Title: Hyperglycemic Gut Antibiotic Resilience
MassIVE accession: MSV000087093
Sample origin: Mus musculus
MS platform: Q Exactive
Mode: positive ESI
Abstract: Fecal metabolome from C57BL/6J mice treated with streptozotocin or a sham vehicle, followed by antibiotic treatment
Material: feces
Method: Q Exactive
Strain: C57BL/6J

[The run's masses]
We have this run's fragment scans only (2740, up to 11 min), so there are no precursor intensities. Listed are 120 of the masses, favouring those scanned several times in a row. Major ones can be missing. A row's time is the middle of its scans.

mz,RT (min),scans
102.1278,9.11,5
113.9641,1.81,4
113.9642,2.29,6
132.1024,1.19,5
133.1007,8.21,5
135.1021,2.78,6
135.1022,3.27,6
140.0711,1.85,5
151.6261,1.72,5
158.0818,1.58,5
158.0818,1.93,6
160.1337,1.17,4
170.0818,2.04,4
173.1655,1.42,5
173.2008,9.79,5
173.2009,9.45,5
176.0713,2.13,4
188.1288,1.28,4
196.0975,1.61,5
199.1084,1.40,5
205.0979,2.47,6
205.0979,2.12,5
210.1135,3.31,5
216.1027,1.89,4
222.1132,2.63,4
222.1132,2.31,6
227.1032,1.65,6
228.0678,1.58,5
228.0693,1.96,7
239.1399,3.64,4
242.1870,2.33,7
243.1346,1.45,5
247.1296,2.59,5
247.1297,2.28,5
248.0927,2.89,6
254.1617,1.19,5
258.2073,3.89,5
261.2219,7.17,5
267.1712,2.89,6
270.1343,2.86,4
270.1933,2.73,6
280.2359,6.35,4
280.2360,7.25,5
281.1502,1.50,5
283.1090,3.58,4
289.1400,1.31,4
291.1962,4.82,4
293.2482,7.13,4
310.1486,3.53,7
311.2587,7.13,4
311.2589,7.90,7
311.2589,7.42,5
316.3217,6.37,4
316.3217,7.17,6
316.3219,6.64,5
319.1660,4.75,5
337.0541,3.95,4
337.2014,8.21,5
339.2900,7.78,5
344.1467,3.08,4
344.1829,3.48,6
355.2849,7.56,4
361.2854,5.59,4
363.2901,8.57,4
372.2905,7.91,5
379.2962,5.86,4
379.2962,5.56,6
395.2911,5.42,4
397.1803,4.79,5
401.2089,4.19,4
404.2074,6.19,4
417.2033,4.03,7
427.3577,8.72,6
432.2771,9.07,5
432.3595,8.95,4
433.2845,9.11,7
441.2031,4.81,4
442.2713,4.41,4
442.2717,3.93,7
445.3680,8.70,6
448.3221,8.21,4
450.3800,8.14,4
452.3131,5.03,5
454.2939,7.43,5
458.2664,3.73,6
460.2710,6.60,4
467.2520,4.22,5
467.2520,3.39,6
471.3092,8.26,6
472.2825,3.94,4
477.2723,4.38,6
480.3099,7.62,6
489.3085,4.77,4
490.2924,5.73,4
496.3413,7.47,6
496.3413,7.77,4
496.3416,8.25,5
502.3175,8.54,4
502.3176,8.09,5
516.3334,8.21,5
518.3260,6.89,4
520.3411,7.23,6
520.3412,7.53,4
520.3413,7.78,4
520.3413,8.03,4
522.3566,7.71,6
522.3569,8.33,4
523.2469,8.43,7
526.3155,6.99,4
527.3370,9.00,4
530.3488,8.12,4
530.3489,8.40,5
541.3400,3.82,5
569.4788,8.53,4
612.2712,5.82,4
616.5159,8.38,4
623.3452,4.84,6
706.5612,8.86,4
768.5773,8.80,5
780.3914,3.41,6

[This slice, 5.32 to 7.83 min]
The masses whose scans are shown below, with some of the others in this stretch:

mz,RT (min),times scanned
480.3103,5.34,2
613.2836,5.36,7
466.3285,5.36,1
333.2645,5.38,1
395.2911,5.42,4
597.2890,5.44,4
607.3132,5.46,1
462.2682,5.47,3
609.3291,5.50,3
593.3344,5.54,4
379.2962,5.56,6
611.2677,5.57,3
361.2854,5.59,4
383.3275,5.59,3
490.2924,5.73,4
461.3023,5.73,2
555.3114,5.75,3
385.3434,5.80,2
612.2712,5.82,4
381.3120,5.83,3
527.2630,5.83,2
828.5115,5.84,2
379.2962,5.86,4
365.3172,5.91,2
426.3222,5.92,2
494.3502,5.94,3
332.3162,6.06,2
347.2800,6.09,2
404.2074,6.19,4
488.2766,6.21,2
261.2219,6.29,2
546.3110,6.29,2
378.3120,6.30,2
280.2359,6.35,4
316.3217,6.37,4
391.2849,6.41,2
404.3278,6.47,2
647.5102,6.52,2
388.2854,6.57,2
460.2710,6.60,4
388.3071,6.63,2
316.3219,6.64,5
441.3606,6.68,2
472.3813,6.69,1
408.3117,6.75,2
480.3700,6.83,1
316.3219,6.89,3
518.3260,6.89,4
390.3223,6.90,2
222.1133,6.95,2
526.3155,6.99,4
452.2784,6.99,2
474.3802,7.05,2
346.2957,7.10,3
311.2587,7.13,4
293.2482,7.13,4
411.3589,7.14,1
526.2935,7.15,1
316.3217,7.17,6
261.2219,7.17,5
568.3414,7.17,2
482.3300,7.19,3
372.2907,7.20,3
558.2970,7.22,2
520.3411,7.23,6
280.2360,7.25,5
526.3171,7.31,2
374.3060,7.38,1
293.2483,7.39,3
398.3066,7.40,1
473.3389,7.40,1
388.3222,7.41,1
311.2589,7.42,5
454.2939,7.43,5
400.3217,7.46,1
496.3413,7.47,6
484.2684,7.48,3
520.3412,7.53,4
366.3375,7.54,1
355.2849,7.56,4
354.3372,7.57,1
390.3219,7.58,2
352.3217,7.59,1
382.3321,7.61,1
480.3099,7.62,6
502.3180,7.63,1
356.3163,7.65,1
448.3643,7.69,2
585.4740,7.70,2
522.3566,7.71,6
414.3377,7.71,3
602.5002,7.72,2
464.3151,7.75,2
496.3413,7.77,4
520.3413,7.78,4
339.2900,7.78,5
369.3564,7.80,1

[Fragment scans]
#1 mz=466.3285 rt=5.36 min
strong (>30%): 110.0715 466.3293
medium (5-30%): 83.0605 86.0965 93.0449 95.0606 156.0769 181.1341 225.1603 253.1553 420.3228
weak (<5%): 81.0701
Composition C25H44N3O5+; not identified further. Estimated probability 0.99.
Peak formulas, by exact mass: 81.0701 C6H9+; 83.0605 C4H7N2+; 86.0965 C5H12N+; 93.0449 C5H5N2+; 95.0606 C5H7N2+; 110.0715 C5H8N3+; 156.0769 C6H10N3O2+; 181.1341 C10H17N2O+; 225.1603 C12H21N2O2+; 253.1553 C13H21N2O3+; 420.3228 C24H42N3O3+ (CH2O2 lost); 466.3293 C25H44N3O5+ precursor

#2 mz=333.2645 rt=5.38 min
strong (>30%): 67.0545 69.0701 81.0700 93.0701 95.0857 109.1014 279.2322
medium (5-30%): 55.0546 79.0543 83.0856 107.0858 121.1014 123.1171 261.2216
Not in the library, but it fragments like 13,14-dihydro Prostaglandin F1-alpha (CCCCCC(O)CCC1C(O)CC(O)C1CCCCCCC(=O)O) offset by -26.0157 = -C2H2. 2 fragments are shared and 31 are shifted. Likely C18H36O5, observed as [M+H]+. Most simply C2H2 fewer, position undetermined. Treat the relationship as a lead only.
Peak formulas, by exact mass: 55.0546 C4H7+; 67.0545 C5H7+; 69.0701 C5H9+; 79.0543 C6H7+; 81.0700 C6H9+; 83.0856 C6H11+; 93.0701 C7H9+; 95.0857 C7H11+; 107.0858 C8H11+; 109.1014 C8H13+; 121.1014 C9H13+; 123.1171 C9H15+; 261.2216 C18H29O+; 279.2322 C18H31O2+ (3 H2O lost)

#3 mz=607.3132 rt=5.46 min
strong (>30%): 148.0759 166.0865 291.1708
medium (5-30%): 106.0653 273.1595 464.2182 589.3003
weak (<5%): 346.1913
Likely formula C33H42N4O7 ([M+H]+, ion C33H43N4O7+). Estimated probability 0.94. Class: Tetrapyrroles and derivatives.
Peak formulas, by exact mass: 106.0653 C7H8N+; 148.0759 C9H10NO+; 166.0865 C9H12NO2+; 273.1595 C16H21N2O2+; 291.1708 C16H23N2O3+; 346.1913 C22H24N3O+; 464.2182 C26H30N3O5+

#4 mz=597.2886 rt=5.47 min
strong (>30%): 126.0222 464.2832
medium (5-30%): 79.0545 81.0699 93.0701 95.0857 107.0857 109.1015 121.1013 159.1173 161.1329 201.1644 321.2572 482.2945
Composition C26H49N2O9S2+; not identified further.

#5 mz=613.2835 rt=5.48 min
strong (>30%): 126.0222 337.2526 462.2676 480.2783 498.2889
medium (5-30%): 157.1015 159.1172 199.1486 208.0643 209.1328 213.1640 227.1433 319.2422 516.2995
Composition C26H49N2O10S2+; not identified further. Estimated probability 0.97. Class: Steroids and steroid derivatives.
Peak formulas, by exact mass: 126.0222 C2H8NO3S+; 157.1015 C12H13+; 159.1172 C12H15+; 199.1486 C15H19+; 208.0643 C7H14NO4S+; 213.1640 C16H21+; 227.1433 C16H19O+; 516.2995 C26H46NO7S+ (H3NO3S lost)

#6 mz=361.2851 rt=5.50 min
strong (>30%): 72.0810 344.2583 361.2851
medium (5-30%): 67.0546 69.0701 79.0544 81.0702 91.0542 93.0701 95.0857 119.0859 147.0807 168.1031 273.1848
Tentative composition C22H37N2O2+. Estimated probability 0.52.
Peak formulas, by exact mass: 67.0546 C5H7+; 69.0701 C5H9+; 72.0810 C4H10N+; 79.0544 C6H7+; 81.0702 C6H9+; 91.0542 C7H7+; 93.0701 C7H9+; 95.0857 C7H11+; 119.0859 C9H11+; 147.0807 C10H11O+; 168.1031 C9H14NO2+; 273.1848 C18H25O2+ (C4H12N2 lost); 344.2583 C22H34NO2+ (NH3 lost); 361.2851 C22H37N2O2+ precursor

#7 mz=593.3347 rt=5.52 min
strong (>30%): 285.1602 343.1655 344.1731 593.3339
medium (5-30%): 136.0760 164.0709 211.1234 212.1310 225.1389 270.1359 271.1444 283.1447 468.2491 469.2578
Likely formula C33H44N4O6 ([M+H]+, ion C33H45N4O6+). Estimated probability 0.74. Class: Tetrapyrroles and derivatives.
Ranked candidates for C33H44N4O6 [M+H]+: CCC1=C(C)C(CC2=NC(=Cc3[nH]c(CC4NC(=O)C(C)C4CC)c(C)c3CCC(=O)O)C(CCC(=O)O)=C2C)NC1=O (in silico), p=17%; not listed, p=83%
Peak formulas, by exact mass: 136.0760 C8H10NO+; 164.0709 C9H10NO2+; 211.1234 C14H15N2+; 212.1310 C14H16N2+•; 225.1389 C15H17N2+; 271.1444 C16H19N2O2+; 283.1447 C17H19N2O2+; 285.1602 C17H21N2O2+; 343.1655 C19H23N2O4+; 344.1731 C19H24N2O4+•; 468.2491 C26H34N3O5+; 593.3339 C33H45N4O6+ precursor

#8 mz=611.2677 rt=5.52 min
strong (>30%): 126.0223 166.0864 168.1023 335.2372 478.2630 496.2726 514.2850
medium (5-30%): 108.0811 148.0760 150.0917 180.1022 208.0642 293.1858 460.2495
Likely formula C26H43NO10S2 ([M+NH4]+, ion C26H47N2O10S2+). Estimated probability 0.80.
Ranked candidates for C26H43NO10S2 [M+NH4]+: CC(CCC(=O)NCCS(=O)(=O)O)C1CCC2C3C(=O)CC4CC(OS(=O)(=O)O)CCC4(C)C3CC(O)C12C (in silico), p=11%; CC(CCC(=O)NCCS(=O)(=O)O)C1CCC2C3C(=O)CC4CC(O)CCC4(C)C3CC(OS(=O)(=O)O)C12C (in silico), p=3%; not listed, p=86%
Peak formulas, by exact mass: 108.0811 C7H10N+; 126.0223 C2H8NO3S+; 148.0760 C9H10NO+; 150.0917 C9H12NO+; 166.0864 C9H12NO2+; 168.1023 C9H14NO2+; 180.1022 C10H14NO2+; 208.0642 C7H14NO4S+; 293.1858 C16H25N2O3+; 460.2495 C23H40O7S+•; 514.2850 C26H44NO7S+ (H3NO3S lost)

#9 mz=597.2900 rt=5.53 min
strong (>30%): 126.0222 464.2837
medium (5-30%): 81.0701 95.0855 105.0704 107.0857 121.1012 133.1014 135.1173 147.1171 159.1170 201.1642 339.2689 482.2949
Composition C26H49N2O9S2+; not identified further. Estimated probability 0.99. Class: Steroids and steroid derivatives.
Peak formulas, by exact mass: 81.0701 C6H9+; 95.0855 C7H11+; 105.0704 C8H9+; 107.0857 C8H11+; 121.1012 C9H13+; 126.0222 C2H8NO3S+; 133.1014 C10H13+; 135.1173 C10H15+; 147.1171 C11H15+; 159.1170 C12H15+; 201.1642 C15H21+; 339.2689 C24H35O+

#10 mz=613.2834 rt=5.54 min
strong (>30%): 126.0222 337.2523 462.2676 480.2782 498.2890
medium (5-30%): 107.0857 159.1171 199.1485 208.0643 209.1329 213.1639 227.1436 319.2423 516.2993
Composition C26H49N2O10S2+; not identified further. Estimated probability 0.97. Class: Steroids and steroid derivatives.
Peak formulas, by exact mass: 107.0857 C8H11+; 126.0222 C2H8NO3S+; 159.1171 C12H15+; 199.1485 C15H19+; 208.0643 C7H14NO4S+; 213.1639 C16H21+; 227.1436 C16H19O+; 516.2993 C26H46NO7S+ (H3NO3S lost)

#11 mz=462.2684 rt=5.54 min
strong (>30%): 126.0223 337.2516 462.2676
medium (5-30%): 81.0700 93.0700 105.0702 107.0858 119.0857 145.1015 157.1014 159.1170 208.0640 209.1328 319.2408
Tentative composition C26H40NO4S+. Estimated probability 0.64.
Peak formulas, by exact mass: 81.0700 C6H9+; 93.0700 C7H9+; 105.0702 C8H9+; 107.0858 C8H11+; 119.0857 C9H11+; 126.0223 C2H8NO3S+; 145.1015 C11H13+; 157.1014 C12H13+; 159.1170 C12H15+; 208.0640 C7H14NO4S+; 209.1328 C16H17+; 462.2676 C26H40NO4S+ precursor

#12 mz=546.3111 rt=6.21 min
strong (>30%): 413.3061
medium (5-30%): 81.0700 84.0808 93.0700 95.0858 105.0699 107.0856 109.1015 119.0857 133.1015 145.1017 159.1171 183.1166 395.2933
Composition C27H48NO8S+; not identified further. A better scan would help confirm this.

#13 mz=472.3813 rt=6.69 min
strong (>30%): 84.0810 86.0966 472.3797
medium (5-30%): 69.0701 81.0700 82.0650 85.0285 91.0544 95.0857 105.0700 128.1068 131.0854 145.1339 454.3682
Tentative formulas, best first: C30H50NO3+ 0.86. Assuming C30H50NO3+: assigned product ions: 454.3682 C30H48NO2+, 131.0854 C10H11+, 128.1068 C7H14NO+, 105.0700 C8H9+, 95.0857 C7H11+, 91.0544 C7H7+, 86.0966 C5H12N+, 85.0285 C4H5O2+, 84.0810 C5H10N+, 82.0650 C5H8N+, 81.0700 C6H9+, 69.0701 C5H9+.

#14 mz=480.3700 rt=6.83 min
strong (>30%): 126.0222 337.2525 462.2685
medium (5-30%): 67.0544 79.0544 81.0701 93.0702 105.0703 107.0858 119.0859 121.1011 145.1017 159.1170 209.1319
Likely formula C28H46O5 ([M+NH4]+, ion C28H50NO5+). Estimated probability 0.87. Class: Steroids and steroid derivatives.
Ranked candidates for C28H46O5 [M+NH4]+: Methyl-3,7,12-trihydroxycholest-24-ene-26-oate, COC(=O)C(C)=CCCC(C)C1CCC2C3C(O)CC4CC(O)CCC4(C)C3CC(O)C12C, p=8%; CC(CCC(=O)OCC=CCO)C1CCC2C3CCC4CC(O)CCC4(C)C3CC(O)C12C, p=3%; C=CC(C)OC(=O)CCC(C)C1CCC2C3C(O)CC4CC(O)CCC4(C)C3CC(O)C12C (in silico), p=3%; not listed, p=86%
Peak formulas, by exact mass: 67.0544 C5H7+; 79.0544 C6H7+; 81.0701 C6H9+; 93.0702 C7H9+; 105.0703 C8H9+; 107.0858 C8H11+; 119.0859 C9H11+; 121.1011 C9H13+; 145.1017 C11H13+; 159.1170 C12H15+; 209.1319 C16H17+

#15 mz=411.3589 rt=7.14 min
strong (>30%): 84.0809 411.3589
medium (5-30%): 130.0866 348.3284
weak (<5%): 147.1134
Likely formula C24H46N2O3 ([M+H]+, ion C24H47N2O3+). Estimated probability 0.97. Class: Carboxylic acids and derivatives.
Peak formulas, by exact mass: 84.0809 C5H10N+; 130.0866 C6H12NO2+; 147.1134 C6H15N2O2+; 411.3589 C24H47N2O3+ precursor

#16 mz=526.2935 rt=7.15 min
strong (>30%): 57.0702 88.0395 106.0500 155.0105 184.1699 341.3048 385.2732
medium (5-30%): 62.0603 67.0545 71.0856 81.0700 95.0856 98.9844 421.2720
Lipid: LPE 22:6 (C27H44NO7P, [M+H]+). Double-bond position and branching are not determined.
Peak formulas, by exact mass: 57.0702 C4H9+; 62.0603 C2H8NO+; 67.0545 C5H7+; 71.0856 C5H11+; 81.0700 C6H9+; 88.0395 C3H6NO2+; 95.0856 C7H11+; 98.9844 H4O4P+; 106.0500 C3H8NO3+; 155.0105 C3H8O5P+; 184.1699 C11H22NO+; 341.3048 C21H41O3+; 421.2720 C21H42O6P+

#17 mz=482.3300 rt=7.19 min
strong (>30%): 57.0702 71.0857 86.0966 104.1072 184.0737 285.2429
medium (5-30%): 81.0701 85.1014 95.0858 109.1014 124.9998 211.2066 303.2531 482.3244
Tentative formulas, best first: C27H48NO4S+ 0.80. If right, neutral C27H47NO4S, [M+H]+. Assuming C27H48NO4S+: fragment formulas: 303.2531 C17H35O4+, 285.2429 C17H33O3+, 211.2066 C14H27O+, 109.1014 C8H13+, 104.1072 C5H14NO+, 95.0858 C7H11+, 86.0966 C5H12N+, 85.1014 C6H13+, 81.0701 C6H9+, 71.0857 C5H11+, 57.0702 C4H9+.

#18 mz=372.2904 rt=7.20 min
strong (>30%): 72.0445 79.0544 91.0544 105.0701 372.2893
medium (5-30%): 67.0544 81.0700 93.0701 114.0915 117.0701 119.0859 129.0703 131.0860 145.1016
Composition C24H38NO2+; not identified further. Estimated probability 0.95.
Peak formulas, by exact mass: 67.0544 C5H7+; 72.0445 C3H6NO+; 79.0544 C6H7+; 81.0700 C6H9+; 91.0544 C7H7+; 93.0701 C7H9+; 105.0701 C8H9+; 114.0915 C6H12NO+; 117.0701 C9H9+; 119.0859 C9H11+; 129.0703 C10H9+; 131.0860 C10H11+; 145.1016 C11H13+; 372.2893 C24H38NO2+ precursor

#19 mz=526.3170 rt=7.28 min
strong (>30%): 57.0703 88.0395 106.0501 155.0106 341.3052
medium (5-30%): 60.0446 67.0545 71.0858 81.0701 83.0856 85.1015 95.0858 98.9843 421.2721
Tentatively the lipid LPS 18:0 (C24H48NO9P, [M+H]+). Estimated probability 0.69.
Peak formulas, by exact mass: 57.0703 C4H9+; 60.0446 C2H6NO+; 67.0545 C5H7+; 71.0858 C5H11+; 81.0701 C6H9+; 83.0856 C6H11+; 85.1015 C6H13+; 88.0395 C3H6NO2+; 95.0858 C7H11+; 98.9843 H4O4P+; 106.0501 C3H8NO3+; 155.0106 C3H8O5P+; 341.3052 C21H41O3+; 421.2721 C21H42O6P+

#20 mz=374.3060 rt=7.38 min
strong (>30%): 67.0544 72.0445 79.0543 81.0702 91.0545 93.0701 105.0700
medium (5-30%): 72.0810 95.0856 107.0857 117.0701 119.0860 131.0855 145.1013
Tentative composition C24H40NO2+. Estimated probability 0.74.
Peak formulas, by exact mass: 67.0544 C5H7+; 72.0445 C3H6NO+; 72.0810 C4H10N+; 79.0543 C6H7+; 81.0702 C6H9+; 91.0545 C7H7+; 93.0701 C7H9+; 95.0856 C7H11+; 105.0700 C8H9+; 107.0857 C8H11+; 117.0701 C9H9+; 119.0860 C9H11+; 131.0855 C10H11+; 145.1013 C11H13+

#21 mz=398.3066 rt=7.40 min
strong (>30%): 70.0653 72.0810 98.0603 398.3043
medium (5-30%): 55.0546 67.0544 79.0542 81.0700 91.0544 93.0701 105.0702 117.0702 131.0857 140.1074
Formula only (level 4): ion C26H40NO2+; adduct uncertain.
Peak formulas, by exact mass: 55.0546 C4H7+; 67.0544 C5H7+; 70.0653 C4H8N+; 72.0810 C4H10N+; 79.0542 C6H7+; 81.0700 C6H9+; 91.0544 C7H7+; 93.0701 C7H9+; 98.0603 C5H8NO+; 105.0702 C8H9+; 117.0702 C9H9+; 131.0857 C10H11+; 140.1074 C8H14NO+; 398.3043 C26H40NO2+ precursor

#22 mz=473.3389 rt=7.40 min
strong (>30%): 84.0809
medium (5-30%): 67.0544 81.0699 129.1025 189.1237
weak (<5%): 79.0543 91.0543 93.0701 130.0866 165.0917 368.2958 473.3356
Likely formula C28H44N2O4 ([M+H]+, ion C28H45N2O4+). Estimated probability 0.90. Class: Carboxylic acids and derivatives.
Peak formulas, by exact mass: 67.0544 C5H7+; 79.0543 C6H7+; 81.0699 C6H9+; 84.0809 C5H10N+; 91.0543 C7H7+; 93.0701 C7H9+; 129.1025 C6H13N2O+; 130.0866 C6H12NO2+; 165.0917 C10H13O2+; 189.1237 C8H17N2O3+; 368.2958 C25H38NO+; 473.3356 C28H45N2O4+ precursor

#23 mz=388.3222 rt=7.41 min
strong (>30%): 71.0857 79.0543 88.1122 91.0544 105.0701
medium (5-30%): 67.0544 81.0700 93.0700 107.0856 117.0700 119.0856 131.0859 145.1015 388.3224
Tentative composition C25H42NO2+. Estimated probability 0.78.
Peak formulas, by exact mass: 67.0544 C5H7+; 71.0857 C5H11+; 79.0543 C6H7+; 81.0700 C6H9+; 88.1122 C5H14N+; 91.0544 C7H7+; 93.0700 C7H9+; 105.0701 C8H9+; 107.0856 C8H11+; 117.0700 C9H9+; 119.0856 C9H11+; 131.0859 C10H11+; 145.1015 C11H13+; 388.3224 C25H42NO2+ precursor

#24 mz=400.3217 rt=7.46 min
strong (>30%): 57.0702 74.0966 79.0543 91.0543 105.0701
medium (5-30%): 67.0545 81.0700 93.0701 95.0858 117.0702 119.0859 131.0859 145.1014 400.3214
Tentative composition C26H42NO2+. Estimated probability 0.74.
Peak formulas, by exact mass: 57.0702 C4H9+; 67.0545 C5H7+; 74.0966 C4H12N+; 79.0543 C6H7+; 81.0700 C6H9+; 91.0543 C7H7+; 93.0701 C7H9+; 95.0858 C7H11+; 105.0701 C8H9+; 117.0702 C9H9+; 119.0859 C9H11+; 131.0859 C10H11+; 145.1014 C11H13+; 400.3214 C26H42NO2+ precursor

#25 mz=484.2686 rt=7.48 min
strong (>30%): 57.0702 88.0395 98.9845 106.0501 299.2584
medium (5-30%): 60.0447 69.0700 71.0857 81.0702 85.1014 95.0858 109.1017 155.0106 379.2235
Tentatively the lipid LPS 15:0 (C21H42NO9P, [M+H]+). Estimated probability 0.60.
Peak formulas, by exact mass: 57.0702 C4H9+; 60.0447 C2H6NO+; 69.0700 C5H9+; 71.0857 C5H11+; 81.0702 C6H9+; 85.1014 C6H13+; 88.0395 C3H6NO2+; 95.0858 C7H11+; 98.9845 H4O4P+; 106.0501 C3H8NO3+; 109.1017 C8H13+; 155.0106 C3H8O5P+; 299.2584 C18H35O3+

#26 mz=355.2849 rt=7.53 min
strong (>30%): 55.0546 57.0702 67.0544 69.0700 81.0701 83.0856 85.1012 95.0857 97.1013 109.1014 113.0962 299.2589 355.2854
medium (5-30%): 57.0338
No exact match. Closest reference: MG 16:1 ([M+H-H2O]+ 311.2581), shifted by +44.0262 (+C2H4O). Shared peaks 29, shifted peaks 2. Ion formula C21H39O4+. The formula is firmer than the structure.
Peak formulas, by exact mass: 55.0546 C4H7+; 57.0338 C3H5O+; 57.0702 C4H9+; 67.0544 C5H7+; 69.0700 C5H9+; 81.0701 C6H9+; 83.0856 C6H11+; 85.1012 C6H13+; 95.0857 C7H11+; 97.1013 C7H13+; 109.1014 C8H13+; 113.0962 C7H13O+; 355.2854 C21H39O4+ precursor

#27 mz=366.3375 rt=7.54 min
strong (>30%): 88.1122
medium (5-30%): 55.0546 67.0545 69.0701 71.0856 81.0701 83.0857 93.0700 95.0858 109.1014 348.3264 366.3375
Composition C23H44NO2+; not identified further. Estimated probability 0.98.
Peak formulas, by exact mass: 55.0546 C4H7+; 67.0545 C5H7+; 69.0701 C5H9+; 71.0856 C5H11+; 81.0701 C6H9+; 83.0857 C6H11+; 88.1122 C5H14N+; 93.0700 C7H9+; 95.0858 C7H11+; 109.1014 C8H13+; 348.3264 C23H42NO+ (H2O lost); 366.3375 C23H44NO2+ precursor

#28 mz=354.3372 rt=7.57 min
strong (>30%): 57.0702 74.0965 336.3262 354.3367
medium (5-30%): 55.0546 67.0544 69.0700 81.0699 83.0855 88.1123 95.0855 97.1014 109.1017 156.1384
Likely formula C22H43NO2 ([M+H]+, ion C22H44NO2+). Estimated probability 0.78.
Peak formulas, by exact mass: 55.0546 C4H7+; 57.0702 C4H9+; 67.0544 C5H7+; 69.0700 C5H9+; 74.0965 C4H12N+; 81.0699 C6H9+; 83.0855 C6H11+; 88.1123 C5H14N+; 95.0855 C7H11+; 97.1014 C7H13+; 109.1017 C8H13+; 156.1384 C9H18NO+; 336.3262 C22H42NO+ (H2O lost); 354.3367 C22H44NO2+ precursor

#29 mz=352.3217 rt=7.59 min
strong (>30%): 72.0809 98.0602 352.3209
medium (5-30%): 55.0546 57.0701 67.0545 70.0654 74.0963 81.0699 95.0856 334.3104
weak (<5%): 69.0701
Composition C22H42NO2+; not identified further. Estimated probability 1.00.
Peak formulas, by exact mass: 55.0546 C4H7+; 57.0701 C4H9+; 67.0545 C5H7+; 69.0701 C5H9+; 70.0654 C4H8N+; 72.0809 C4H10N+; 74.0963 C4H12N+; 81.0699 C6H9+; 95.0856 C7H11+; 98.0602 C5H8NO+; 334.3104 C22H40NO+ (H2O lost); 352.3209 C22H42NO2+ precursor

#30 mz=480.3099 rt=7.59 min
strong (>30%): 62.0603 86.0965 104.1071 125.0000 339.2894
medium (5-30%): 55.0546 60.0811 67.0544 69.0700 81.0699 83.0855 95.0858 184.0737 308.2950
Composition C23H47NO7P+; not identified further. Estimated probability 1.00. Class: Glycerophospholipids.
Peak formulas, by exact mass: 55.0546 C4H7+; 60.0811 C3H10N+; 62.0603 C2H8NO+; 67.0544 C5H7+; 69.0700 C5H9+; 81.0699 C6H9+; 83.0855 C6H11+; 86.0965 C5H12N+; 95.0858 C7H11+; 104.1071 C5H14NO+; 125.0000 C2H6O4P+; 184.0737 C5H15NO4P+; 308.2950 C20H38NO+; 339.2894 C21H39O3+

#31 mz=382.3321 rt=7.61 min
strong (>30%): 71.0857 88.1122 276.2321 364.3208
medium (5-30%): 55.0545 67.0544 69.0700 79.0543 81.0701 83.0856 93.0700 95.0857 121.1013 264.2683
Likely formula C23H43NO3 ([M+H]+, ion C23H44NO3+). Estimated probability 0.82.
Peak formulas, by exact mass: 55.0545 C4H7+; 67.0544 C5H7+; 69.0700 C5H9+; 71.0857 C5H11+; 79.0543 C6H7+; 81.0701 C6H9+; 83.0856 C6H11+; 88.1122 C5H14N+; 93.0700 C7H9+; 95.0857 C7H11+; 121.1013 C9H13+; 264.2683 C18H34N+; 364.3208 C23H42NO2+ (H2O lost)

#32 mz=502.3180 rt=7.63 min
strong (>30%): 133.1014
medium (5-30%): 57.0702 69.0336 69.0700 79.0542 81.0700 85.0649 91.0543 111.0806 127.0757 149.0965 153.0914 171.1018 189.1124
Composition C29H44NO6+; not identified further. Estimated probability 1.00. Class: Benzene and substituted derivatives.
Peak formulas, by exact mass: 57.0702 C4H9+; 69.0336 C4H5O+; 69.0700 C5H9+; 79.0542 C6H7+; 81.0700 C6H9+; 85.0649 C5H9O+; 91.0543 C7H7+; 111.0806 C7H11O+; 127.0757 C7H11O2+; 133.1014 C10H13+; 149.0965 C10H13O+; 153.0914 C9H13O2+; 171.1018 C9H15O3+; 189.1124 C9H17O4+

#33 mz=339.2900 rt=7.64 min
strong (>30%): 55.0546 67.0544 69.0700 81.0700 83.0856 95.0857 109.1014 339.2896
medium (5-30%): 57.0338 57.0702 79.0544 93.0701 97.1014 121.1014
Composition C21H39O3+; not identified further. Estimated probability 1.00. Class: Glycerolipids. May be an in-source fragment.
Peak formulas, by exact mass: 55.0546 C4H7+; 57.0338 C3H5O+; 57.0702 C4H9+; 67.0544 C5H7+; 69.0700 C5H9+; 79.0544 C6H7+; 81.0700 C6H9+; 83.0856 C6H11+; 93.0701 C7H9+; 95.0857 C7H11+; 97.1014 C7H13+; 109.1014 C8H13+; 121.1014 C9H13+; 339.2896 C21H39O3+ precursor

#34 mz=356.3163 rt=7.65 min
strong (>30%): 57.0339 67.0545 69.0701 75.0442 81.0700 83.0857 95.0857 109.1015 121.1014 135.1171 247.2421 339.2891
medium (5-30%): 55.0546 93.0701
Composition C21H42NO3+; not identified further. Estimated probability 1.00.
Peak formulas, by exact mass: 55.0546 C4H7+; 57.0339 C3H5O+; 67.0545 C5H7+; 69.0701 C5H9+; 75.0442 C3H7O2+; 81.0700 C6H9+; 83.0857 C6H11+; 93.0701 C7H9+; 95.0857 C7H11+; 109.1015 C8H13+; 121.1014 C9H13+; 135.1171 C10H15+; 247.2421 C18H31+; 339.2891 C21H39O3+ (NH3 lost)

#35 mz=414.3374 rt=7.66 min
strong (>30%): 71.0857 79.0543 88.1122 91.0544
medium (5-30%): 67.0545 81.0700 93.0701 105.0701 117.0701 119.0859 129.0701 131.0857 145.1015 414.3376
Composition C27H44NO2+; not identified further. Estimated probability 0.99.
Peak formulas, by exact mass: 67.0545 C5H7+; 71.0857 C5H11+; 79.0543 C6H7+; 81.0700 C6H9+; 88.1122 C5H14N+; 91.0544 C7H7+; 93.0701 C7H9+; 105.0701 C8H9+; 117.0701 C9H9+; 119.0859 C9H11+; 129.0701 C10H9+; 131.0857 C10H11+; 145.1015 C11H13+; 414.3376 C27H44NO2+ precursor

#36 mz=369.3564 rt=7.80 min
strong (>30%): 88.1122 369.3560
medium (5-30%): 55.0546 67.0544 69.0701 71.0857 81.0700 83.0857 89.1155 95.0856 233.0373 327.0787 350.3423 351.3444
Tentative composition C23H46NO2+. What was isolated is the M+1 isotope of that ion. Estimated probability 0.57.

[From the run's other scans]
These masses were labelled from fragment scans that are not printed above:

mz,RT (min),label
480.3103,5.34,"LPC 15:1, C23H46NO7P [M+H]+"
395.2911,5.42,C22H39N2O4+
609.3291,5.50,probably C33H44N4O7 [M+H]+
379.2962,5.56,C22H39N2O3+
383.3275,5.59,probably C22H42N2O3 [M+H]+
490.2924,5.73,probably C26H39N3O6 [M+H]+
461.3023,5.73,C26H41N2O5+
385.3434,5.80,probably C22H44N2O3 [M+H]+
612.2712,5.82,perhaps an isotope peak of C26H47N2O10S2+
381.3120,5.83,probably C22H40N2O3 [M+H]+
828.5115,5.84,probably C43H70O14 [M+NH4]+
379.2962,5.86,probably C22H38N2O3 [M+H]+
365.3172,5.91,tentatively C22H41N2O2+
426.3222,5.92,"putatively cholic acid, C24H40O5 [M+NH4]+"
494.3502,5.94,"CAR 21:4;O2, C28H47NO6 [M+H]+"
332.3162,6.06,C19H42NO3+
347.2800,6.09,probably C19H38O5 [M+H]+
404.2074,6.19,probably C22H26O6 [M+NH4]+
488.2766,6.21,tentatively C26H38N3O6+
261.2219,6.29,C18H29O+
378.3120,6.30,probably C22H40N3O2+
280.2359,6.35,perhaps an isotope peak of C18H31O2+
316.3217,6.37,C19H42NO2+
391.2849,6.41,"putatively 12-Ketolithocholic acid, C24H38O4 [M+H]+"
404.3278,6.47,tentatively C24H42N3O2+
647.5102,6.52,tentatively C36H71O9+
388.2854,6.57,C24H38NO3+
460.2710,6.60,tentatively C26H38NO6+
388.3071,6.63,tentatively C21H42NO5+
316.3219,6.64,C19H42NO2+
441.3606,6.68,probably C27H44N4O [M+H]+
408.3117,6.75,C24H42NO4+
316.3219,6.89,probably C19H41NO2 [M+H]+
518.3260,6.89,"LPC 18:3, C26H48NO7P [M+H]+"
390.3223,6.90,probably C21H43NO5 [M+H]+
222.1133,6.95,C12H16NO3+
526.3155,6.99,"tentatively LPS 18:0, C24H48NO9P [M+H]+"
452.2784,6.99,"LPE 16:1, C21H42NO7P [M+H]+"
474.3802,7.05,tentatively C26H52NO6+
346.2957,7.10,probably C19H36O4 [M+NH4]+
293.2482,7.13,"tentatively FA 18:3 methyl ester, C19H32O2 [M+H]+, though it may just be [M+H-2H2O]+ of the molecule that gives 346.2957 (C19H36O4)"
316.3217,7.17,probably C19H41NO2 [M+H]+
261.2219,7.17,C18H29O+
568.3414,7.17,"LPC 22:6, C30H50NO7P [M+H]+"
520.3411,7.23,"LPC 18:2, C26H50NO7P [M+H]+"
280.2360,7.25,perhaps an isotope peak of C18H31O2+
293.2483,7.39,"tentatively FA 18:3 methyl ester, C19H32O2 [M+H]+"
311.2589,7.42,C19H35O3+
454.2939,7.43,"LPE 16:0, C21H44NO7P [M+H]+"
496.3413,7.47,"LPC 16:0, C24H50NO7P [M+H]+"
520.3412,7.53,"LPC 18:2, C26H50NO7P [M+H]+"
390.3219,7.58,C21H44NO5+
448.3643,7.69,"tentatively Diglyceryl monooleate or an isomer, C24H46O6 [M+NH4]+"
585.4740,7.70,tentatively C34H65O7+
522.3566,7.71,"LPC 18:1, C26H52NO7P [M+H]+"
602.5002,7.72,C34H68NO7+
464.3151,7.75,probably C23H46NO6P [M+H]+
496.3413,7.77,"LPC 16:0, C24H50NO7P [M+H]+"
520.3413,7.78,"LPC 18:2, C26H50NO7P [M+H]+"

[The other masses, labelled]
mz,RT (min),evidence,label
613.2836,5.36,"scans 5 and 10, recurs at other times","C26H49N2O10S2+ (perhaps background, or a peak's tail)"
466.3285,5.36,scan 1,C25H44N3O5+
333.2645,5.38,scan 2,probably C18H36O5 [M+H]+
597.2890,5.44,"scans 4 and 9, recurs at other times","probably C26H49N2O9S2+ (perhaps background, or a peak's tail)"
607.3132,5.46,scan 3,probably C33H42N4O7 [M+H]+
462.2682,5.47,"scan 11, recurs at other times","tentatively C26H40NO4S+ (perhaps background, or a peak's tail)"
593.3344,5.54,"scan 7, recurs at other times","probably C33H44N4O6 [M+H]+ (perhaps background, or a peak's tail)"
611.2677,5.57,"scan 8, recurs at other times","probably C26H43NO10S2 [M+NH4]+ (perhaps background, or a peak's tail)"
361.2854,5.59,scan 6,tentatively C22H37N2O2+
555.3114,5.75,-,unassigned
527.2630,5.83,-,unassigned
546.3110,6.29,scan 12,probably C27H48NO8S+
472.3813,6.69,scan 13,unassigned
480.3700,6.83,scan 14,probably C28H46O5 [M+NH4]+
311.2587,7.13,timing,probably [M+H-H2O]+ of the molecule that gives 346.2957 (C19H36O4)
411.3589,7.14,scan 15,probably C24H46N2O3 [M+H]+
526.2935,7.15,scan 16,"LPE 22:6, C27H44NO7P [M+H]+"
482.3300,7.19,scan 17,unassigned
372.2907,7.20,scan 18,C24H38NO2+
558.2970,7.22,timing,probably [M+K]+ of the molecule that gives 520.3411 (LPC 18:2)
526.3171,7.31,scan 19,"tentatively LPS 18:0, C24H48NO9P [M+H]+"
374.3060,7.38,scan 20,tentatively C24H40NO2+
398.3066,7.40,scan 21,C26H40NO2+
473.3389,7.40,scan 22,probably C28H44N2O4 [M+H]+
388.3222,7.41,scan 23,tentatively C25H42NO2+
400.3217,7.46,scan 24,tentatively C26H42NO2+
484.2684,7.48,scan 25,"tentatively LPS 15:0, C21H42NO9P [M+H]+"
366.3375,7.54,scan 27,C23H44NO2+
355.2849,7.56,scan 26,C21H39O4+
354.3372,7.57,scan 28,probably C22H43NO2 [M+H]+
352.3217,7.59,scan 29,C22H42NO2+
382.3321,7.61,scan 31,probably C23H43NO3 [M+H]+
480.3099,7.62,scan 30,C23H47NO7P+
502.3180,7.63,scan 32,C29H44NO6+
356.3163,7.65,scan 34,C21H42NO3+
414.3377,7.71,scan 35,C27H44NO2+
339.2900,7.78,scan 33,C21H39O3+
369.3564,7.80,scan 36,perhaps an isotope peak of C23H46NO2+

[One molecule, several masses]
- At 7.10 min, 2 masses probably come from one molecule, C19H36O4: 346.2957 [M+NH4]+ and 311.2587 [M+H-H2O]+.
- At 7.23 min, 2 masses probably come from one molecule, LPC 18:2 (C26H50NO7P): 520.3411 [M+H]+ and 558.2970 [M+K]+.